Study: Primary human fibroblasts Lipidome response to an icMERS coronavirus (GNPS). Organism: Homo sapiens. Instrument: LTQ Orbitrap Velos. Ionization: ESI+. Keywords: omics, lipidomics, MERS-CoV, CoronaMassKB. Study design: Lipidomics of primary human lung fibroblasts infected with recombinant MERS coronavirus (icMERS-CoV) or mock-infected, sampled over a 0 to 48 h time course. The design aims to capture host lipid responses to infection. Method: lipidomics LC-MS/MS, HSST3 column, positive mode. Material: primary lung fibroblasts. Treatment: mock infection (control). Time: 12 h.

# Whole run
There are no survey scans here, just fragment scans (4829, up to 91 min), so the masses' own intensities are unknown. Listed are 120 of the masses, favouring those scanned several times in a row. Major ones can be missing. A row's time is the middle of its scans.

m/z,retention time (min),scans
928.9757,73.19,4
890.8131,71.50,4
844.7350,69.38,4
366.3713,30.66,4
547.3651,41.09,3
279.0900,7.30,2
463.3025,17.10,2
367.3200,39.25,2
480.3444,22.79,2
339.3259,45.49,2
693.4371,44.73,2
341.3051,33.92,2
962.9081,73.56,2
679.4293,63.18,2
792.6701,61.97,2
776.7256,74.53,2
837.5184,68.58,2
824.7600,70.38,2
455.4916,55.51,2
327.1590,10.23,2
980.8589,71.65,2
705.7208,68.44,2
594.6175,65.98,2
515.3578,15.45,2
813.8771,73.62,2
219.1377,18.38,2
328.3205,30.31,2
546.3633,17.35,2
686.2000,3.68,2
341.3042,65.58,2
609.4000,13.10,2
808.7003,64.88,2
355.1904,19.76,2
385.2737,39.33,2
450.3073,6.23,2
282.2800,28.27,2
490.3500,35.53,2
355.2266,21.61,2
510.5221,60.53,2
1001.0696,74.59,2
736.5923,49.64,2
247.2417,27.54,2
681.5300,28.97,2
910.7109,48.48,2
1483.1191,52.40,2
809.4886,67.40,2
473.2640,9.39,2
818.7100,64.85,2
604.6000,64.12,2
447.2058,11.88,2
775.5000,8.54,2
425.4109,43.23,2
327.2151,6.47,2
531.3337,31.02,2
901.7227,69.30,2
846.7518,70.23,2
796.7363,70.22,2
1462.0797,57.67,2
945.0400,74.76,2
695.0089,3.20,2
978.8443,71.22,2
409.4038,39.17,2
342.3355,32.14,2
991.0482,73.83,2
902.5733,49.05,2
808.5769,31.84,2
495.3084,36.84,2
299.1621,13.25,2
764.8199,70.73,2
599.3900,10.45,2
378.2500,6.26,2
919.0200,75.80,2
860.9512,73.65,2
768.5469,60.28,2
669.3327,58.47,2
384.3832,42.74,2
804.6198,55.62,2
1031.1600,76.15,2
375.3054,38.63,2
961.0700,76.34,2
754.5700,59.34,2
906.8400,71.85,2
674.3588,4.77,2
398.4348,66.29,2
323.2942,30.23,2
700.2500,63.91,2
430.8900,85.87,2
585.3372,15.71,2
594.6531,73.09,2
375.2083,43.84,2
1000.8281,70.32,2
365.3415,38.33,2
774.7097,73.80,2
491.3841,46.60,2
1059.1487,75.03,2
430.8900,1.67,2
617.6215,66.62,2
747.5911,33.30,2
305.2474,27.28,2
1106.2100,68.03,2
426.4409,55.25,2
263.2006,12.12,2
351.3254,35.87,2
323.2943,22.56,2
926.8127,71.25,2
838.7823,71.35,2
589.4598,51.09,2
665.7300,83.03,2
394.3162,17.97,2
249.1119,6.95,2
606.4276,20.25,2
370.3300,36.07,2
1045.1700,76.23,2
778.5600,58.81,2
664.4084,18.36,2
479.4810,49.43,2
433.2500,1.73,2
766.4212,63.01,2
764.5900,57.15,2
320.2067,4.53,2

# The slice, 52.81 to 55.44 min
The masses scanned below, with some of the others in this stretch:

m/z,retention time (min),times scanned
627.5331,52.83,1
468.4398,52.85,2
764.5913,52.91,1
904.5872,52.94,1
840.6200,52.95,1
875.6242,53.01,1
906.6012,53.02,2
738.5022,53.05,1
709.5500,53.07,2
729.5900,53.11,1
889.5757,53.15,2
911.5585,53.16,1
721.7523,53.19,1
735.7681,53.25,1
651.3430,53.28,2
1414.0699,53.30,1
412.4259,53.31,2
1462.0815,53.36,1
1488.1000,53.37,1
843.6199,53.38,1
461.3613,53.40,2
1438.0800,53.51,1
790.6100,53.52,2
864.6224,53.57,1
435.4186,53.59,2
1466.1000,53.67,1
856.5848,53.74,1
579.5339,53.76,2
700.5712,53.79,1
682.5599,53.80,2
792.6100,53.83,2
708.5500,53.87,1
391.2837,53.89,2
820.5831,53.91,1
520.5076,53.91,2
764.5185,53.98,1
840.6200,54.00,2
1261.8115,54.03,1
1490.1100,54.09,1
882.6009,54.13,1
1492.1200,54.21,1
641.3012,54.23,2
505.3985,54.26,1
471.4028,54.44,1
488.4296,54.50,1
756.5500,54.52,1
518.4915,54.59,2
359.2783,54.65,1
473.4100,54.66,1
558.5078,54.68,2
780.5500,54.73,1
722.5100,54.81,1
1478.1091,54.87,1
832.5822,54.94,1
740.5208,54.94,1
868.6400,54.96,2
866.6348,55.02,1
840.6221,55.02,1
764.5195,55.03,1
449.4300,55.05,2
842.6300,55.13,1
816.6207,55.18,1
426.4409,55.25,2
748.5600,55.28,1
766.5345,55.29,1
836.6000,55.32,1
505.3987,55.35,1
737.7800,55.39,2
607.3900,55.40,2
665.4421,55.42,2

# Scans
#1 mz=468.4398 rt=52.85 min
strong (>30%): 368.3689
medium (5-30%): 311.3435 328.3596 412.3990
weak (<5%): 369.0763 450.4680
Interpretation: Composition C29H58NO3+; not identified further. This scan alone may not settle the call. Some main peaks are unassigned, so the spectrum may be mixed.

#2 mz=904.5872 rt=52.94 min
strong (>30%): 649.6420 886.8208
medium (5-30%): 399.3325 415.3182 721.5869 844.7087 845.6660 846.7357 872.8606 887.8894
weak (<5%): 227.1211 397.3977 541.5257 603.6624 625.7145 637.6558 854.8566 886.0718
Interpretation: Ion formula probably C47H87NO13P+.

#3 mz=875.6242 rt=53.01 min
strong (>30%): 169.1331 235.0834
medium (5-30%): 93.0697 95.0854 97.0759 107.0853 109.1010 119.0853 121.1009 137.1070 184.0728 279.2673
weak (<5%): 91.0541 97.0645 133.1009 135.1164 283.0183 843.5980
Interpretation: Small ions: 137.1070 C8H13N2+, 121.1009 C9H13+, 119.0853 C9H11+, 109.1010 C8H13+, 107.0853 C8H11+, 97.0759 C5H9N2+, 95.0854 C7H11+, 93.0697 C7H9+. No confident formula. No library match.

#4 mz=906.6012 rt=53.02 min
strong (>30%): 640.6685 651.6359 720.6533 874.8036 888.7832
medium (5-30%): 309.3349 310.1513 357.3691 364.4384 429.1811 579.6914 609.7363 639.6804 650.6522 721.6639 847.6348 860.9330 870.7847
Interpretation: Ion formula probably C47H89NO13P+. Another ion of the same compound would help confirm this.

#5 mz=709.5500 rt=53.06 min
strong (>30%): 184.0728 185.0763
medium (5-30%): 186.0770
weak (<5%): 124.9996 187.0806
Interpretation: Probably PC 29:0, C37H74NO8P, as [M+NH4]+. This scan alone may not settle the call. Confidence 0.70.
Peaks: 184.0728 = C5H15NO4P+; 186.0770 = C8H12NO4+

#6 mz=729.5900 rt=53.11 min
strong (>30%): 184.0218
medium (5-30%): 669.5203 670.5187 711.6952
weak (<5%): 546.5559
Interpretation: Ion formula probably C41H82N2O6P+. This scan alone may not settle the call. Some main peaks are unassigned, so the spectrum may be mixed.

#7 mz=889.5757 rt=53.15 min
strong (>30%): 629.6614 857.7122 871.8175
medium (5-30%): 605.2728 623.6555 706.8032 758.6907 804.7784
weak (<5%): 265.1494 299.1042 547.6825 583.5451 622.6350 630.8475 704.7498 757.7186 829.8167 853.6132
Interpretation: Ion formula probably C47H86O13P+. This scan alone may not settle the call. Some main peaks are unassigned, so the spectrum may be mixed.

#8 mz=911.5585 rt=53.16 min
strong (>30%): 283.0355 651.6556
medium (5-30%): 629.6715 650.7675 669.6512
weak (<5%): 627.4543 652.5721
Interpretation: Ion formula probably C47H85NaO13P+. This scan alone may not settle the call. Some main peaks are unassigned, so the spectrum may be mixed.

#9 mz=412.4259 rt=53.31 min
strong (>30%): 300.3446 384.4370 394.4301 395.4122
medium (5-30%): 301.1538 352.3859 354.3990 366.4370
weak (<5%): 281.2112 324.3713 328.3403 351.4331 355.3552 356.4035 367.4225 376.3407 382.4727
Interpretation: Ion formula probably C25H54N3O+. This scan alone may not settle the call. Some main peaks are unassigned, so the spectrum may be mixed.

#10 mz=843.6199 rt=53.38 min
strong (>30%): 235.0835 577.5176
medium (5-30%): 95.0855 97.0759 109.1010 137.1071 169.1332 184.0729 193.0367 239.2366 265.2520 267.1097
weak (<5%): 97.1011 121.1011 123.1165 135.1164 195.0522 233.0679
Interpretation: Small ions: 137.1071 C8H13N2+, 109.1010 C8H13+, 97.0759 C5H9N2+, 95.0855 C7H11+. No confident formula. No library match.

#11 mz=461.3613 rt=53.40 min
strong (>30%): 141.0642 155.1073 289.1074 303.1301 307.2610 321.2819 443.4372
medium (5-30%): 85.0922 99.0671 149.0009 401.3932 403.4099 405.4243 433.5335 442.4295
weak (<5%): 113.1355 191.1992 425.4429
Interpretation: Composition C29H49O4+; not identified further. This scan alone may not settle the call. Some main peaks are unassigned, so the spectrum may be mixed.

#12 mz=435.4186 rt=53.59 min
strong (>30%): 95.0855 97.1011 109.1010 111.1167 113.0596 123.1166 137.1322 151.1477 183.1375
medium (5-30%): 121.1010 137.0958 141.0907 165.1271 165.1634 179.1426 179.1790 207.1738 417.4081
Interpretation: Composition C29H55O2+; not identified further. Confidence 0.93.
Peaks: 95.0855 = C7H11+; 97.1011 = C7H13+; 109.1010 = C8H13+; 111.1167 = C8H15+; 113.0596 = C6H9O2+; 121.1010 = C9H13+; 123.1166 = C9H15+; 137.0958 = C9H13O+; 137.1322 = C10H17+; 141.0907 = C8H13O2+; 151.1477 = C11H19+; 165.1271 = C11H17O+; 165.1634 = C12H21+; 179.1426 = C12H19O+; 179.1790 = C13H23+; 183.1375 = C11H19O2+; 207.1738 = C14H23O+; 417.4081 = C29H53O+ loss of H2O

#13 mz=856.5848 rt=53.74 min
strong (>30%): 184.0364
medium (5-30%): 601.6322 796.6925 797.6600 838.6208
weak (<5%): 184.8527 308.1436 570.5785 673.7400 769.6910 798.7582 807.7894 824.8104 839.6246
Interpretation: A weak lead: PC 42:9, C50H82NO8P, [M+H]+. Confidence 0.56.
Peaks: 184.0364 = C4H11NO5P+

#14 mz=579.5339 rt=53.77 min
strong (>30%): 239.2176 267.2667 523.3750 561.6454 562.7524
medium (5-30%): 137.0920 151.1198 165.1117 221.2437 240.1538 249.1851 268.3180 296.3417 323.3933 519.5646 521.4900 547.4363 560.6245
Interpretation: Composition C37H71O4+; not identified further. This scan alone may not settle the call.

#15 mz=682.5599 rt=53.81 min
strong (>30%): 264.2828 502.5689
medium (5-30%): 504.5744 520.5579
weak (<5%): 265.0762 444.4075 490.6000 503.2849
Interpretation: Likely inorganic or metal-containing ion. Confidence 0.80.

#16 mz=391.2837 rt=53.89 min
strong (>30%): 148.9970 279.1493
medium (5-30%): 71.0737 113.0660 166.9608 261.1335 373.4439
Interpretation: Composition C24H39O4+; not identified further. This scan alone may not settle the call. Some main peaks are unassigned, so the spectrum may be mixed.

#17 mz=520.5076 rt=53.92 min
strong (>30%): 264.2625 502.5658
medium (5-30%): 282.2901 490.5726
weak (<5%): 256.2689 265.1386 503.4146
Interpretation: Ion formula probably C34H66NO2+. Some main peaks are unassigned, so the spectrum may be mixed.

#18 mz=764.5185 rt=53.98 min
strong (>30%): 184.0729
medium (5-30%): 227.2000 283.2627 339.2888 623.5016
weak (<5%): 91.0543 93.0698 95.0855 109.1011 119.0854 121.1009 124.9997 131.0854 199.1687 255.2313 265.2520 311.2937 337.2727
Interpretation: Ion formula probably C41H76NNaO8P+. Another ion of the same compound would help confirm this. Confidence 0.81.
Peaks: 227.2000 = C14H27O2+; 283.2627 = C18H35O2+

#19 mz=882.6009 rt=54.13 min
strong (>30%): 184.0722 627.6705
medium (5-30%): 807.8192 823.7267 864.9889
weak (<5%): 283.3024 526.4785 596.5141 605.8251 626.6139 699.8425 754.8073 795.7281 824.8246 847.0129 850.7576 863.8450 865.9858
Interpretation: phosphatidylcholine; PC 44:10; C52H84NO8P; [M+H]+.
Peaks: 184.0722 = C5H15NO4P+

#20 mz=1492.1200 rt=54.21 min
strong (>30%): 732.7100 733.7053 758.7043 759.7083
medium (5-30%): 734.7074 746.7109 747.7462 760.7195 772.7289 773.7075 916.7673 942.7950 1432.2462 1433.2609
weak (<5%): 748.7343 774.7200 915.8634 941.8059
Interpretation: Ion formula probably C82H161N2O16P2+. Another ion of the same compound would help confirm this. Some main peaks are unassigned, so the spectrum may be mixed.

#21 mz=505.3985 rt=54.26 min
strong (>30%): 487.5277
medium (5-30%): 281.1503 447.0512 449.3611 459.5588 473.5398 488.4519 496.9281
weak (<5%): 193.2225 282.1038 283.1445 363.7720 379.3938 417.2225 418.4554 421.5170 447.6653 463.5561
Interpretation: Ion formula probably C30H53N2O4+. This scan alone may not settle the call. Some main peaks are unassigned, so the spectrum may be mixed.

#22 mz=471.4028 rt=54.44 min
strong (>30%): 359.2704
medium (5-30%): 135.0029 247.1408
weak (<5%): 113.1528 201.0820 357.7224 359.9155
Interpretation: Composition C28H55O5+; not identified further. This scan alone may not settle the call. Some main peaks are unassigned, so the spectrum may be mixed.

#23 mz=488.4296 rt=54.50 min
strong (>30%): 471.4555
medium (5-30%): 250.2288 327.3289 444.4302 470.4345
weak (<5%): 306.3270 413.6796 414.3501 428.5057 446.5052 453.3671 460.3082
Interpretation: Ion formula probably C28H58NO5+. Another ion of the same compound would help confirm this. Some main peaks are unassigned, so the spectrum may be mixed.

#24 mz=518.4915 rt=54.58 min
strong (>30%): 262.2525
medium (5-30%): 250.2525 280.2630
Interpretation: Likely formula C34H65NO3 ([M+H-H2O]+, ion C34H64NO2+). Confidence 0.96.
Peaks: 250.2525 = C17H32N+; 262.2525 = C18H32N+; 280.2630 = C18H34NO+

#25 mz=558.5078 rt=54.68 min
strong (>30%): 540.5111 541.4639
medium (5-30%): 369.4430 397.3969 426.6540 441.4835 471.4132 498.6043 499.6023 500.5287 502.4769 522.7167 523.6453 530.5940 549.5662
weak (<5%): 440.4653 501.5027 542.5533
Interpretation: Ion formula probably C33H68NO5+. This scan alone may not settle the call.

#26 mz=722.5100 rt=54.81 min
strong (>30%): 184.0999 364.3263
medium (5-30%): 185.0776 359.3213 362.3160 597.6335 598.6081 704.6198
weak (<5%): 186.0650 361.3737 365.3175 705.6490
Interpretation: Composition C41H73NO7P+; not identified further. This scan alone may not settle the call. Confidence 0.97.

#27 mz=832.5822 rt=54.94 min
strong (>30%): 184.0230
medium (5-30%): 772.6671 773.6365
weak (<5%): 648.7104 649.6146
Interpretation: Likely formula C48H82NO8P ([M+H]+, ion C48H83NO8P+). This scan alone may not settle the call. Confidence 0.75.
Peaks: 184.0230 = C7H6NO5+

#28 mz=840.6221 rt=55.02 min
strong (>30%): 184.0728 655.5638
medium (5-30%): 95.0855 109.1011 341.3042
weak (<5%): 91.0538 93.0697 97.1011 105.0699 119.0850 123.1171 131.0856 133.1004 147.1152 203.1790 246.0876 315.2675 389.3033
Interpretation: Small ions: 109.1011 C8H13+, 95.0855 C7H11+. No confident formula. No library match.

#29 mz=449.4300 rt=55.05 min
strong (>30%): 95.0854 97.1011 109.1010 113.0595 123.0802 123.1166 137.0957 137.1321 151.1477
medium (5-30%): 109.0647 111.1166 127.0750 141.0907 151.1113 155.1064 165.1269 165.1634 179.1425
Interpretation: Small ions: 165.1634 C12H21+, 151.1477 C11H19+, 137.1321 C10H17+, 123.1166 C9H15+, 111.1166 C8H15+, 109.1010 C8H13+, 97.1011 C7H13+, 95.0854 C7H11+. No confident formula. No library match.

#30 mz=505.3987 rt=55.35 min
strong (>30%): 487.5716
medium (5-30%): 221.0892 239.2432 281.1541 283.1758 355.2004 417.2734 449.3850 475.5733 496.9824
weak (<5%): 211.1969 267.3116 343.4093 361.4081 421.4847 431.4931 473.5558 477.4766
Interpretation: Likely siloxane background ion. This scan alone may not settle the call. Confidence 0.93.

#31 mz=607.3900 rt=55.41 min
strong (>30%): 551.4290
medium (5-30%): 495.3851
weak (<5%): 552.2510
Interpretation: Ion formula probably C38H56O4P+. This scan alone may not settle the call. Some main peaks are unassigned, so the spectrum may be mixed.

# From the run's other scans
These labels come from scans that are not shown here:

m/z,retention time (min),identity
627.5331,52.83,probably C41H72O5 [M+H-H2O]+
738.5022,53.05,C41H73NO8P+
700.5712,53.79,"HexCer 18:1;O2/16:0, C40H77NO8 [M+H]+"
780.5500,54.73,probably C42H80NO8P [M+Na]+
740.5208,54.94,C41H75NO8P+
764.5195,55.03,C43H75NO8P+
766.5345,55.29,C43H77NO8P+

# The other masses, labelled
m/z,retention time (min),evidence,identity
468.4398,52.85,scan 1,probably C29H58NO3+ (the spectrum may be mixed)
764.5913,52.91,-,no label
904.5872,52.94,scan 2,tentatively C47H87NO13P+
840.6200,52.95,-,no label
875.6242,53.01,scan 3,no label
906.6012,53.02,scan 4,tentatively C47H89NO13P+
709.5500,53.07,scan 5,"likely PC 29:0, C37H74NO8P [M+NH4]+"
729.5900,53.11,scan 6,tentatively C41H82N2O6P+ (the spectrum may be mixed)
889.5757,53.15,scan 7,tentatively C47H86O13P+ (the spectrum may be mixed)
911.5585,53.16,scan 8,tentatively C47H85NaO13P+ (the spectrum may be mixed)
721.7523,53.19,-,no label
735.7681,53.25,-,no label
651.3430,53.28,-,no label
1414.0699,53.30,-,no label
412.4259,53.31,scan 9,tentatively C25H54N3O+ (the spectrum may be mixed)
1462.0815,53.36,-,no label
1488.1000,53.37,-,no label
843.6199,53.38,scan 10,no label
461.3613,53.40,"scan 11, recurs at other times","probably C29H49O4+ (the spectrum may be mixed) (perhaps background, or a peak's tail)"
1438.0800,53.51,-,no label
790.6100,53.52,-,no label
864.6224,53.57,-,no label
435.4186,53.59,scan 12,C29H55O2+
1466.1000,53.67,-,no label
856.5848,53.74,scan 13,"tentatively PC 42:9, C50H82NO8P [M+H]+"
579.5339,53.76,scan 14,probably C37H71O4+
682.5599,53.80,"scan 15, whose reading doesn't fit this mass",no label
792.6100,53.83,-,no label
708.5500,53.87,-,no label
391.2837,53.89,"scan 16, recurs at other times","probably C24H39O4+ (the spectrum may be mixed) (perhaps background, or a peak's tail)"
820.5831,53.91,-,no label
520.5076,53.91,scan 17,tentatively C34H66NO2+ (the spectrum may be mixed)
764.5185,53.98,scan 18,tentatively C41H76NNaO8P+
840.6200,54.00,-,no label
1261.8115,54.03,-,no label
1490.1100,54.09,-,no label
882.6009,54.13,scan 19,"PC 44:10, C52H84NO8P [M+H]+"
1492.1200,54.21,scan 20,tentatively C82H161N2O16P2+ (the spectrum may be mixed)
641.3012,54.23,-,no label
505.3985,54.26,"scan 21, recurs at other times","tentatively C30H53N2O4+ (the spectrum may be mixed) (perhaps background, or a peak's tail)"
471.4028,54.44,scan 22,probably C28H55O5+ (the spectrum may be mixed)
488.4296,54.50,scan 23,tentatively C28H58NO5+ (the spectrum may be mixed)
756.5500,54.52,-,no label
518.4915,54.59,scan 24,probably C34H65NO3 [M+H-H2O]+
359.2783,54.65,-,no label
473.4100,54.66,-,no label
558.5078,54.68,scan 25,tentatively C33H68NO5+
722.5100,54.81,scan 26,probably C41H73NO7P+
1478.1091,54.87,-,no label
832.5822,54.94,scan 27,probably C48H82NO8P [M+H]+
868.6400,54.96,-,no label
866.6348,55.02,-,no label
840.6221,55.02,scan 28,no label
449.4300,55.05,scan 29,no label
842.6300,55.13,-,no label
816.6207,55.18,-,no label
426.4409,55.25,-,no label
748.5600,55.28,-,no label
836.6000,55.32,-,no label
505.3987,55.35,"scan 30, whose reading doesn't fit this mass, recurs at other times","no label (perhaps background, or a peak's tail)"
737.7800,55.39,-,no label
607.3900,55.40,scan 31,tentatively C38H56O4P+ (the spectrum may be mixed)
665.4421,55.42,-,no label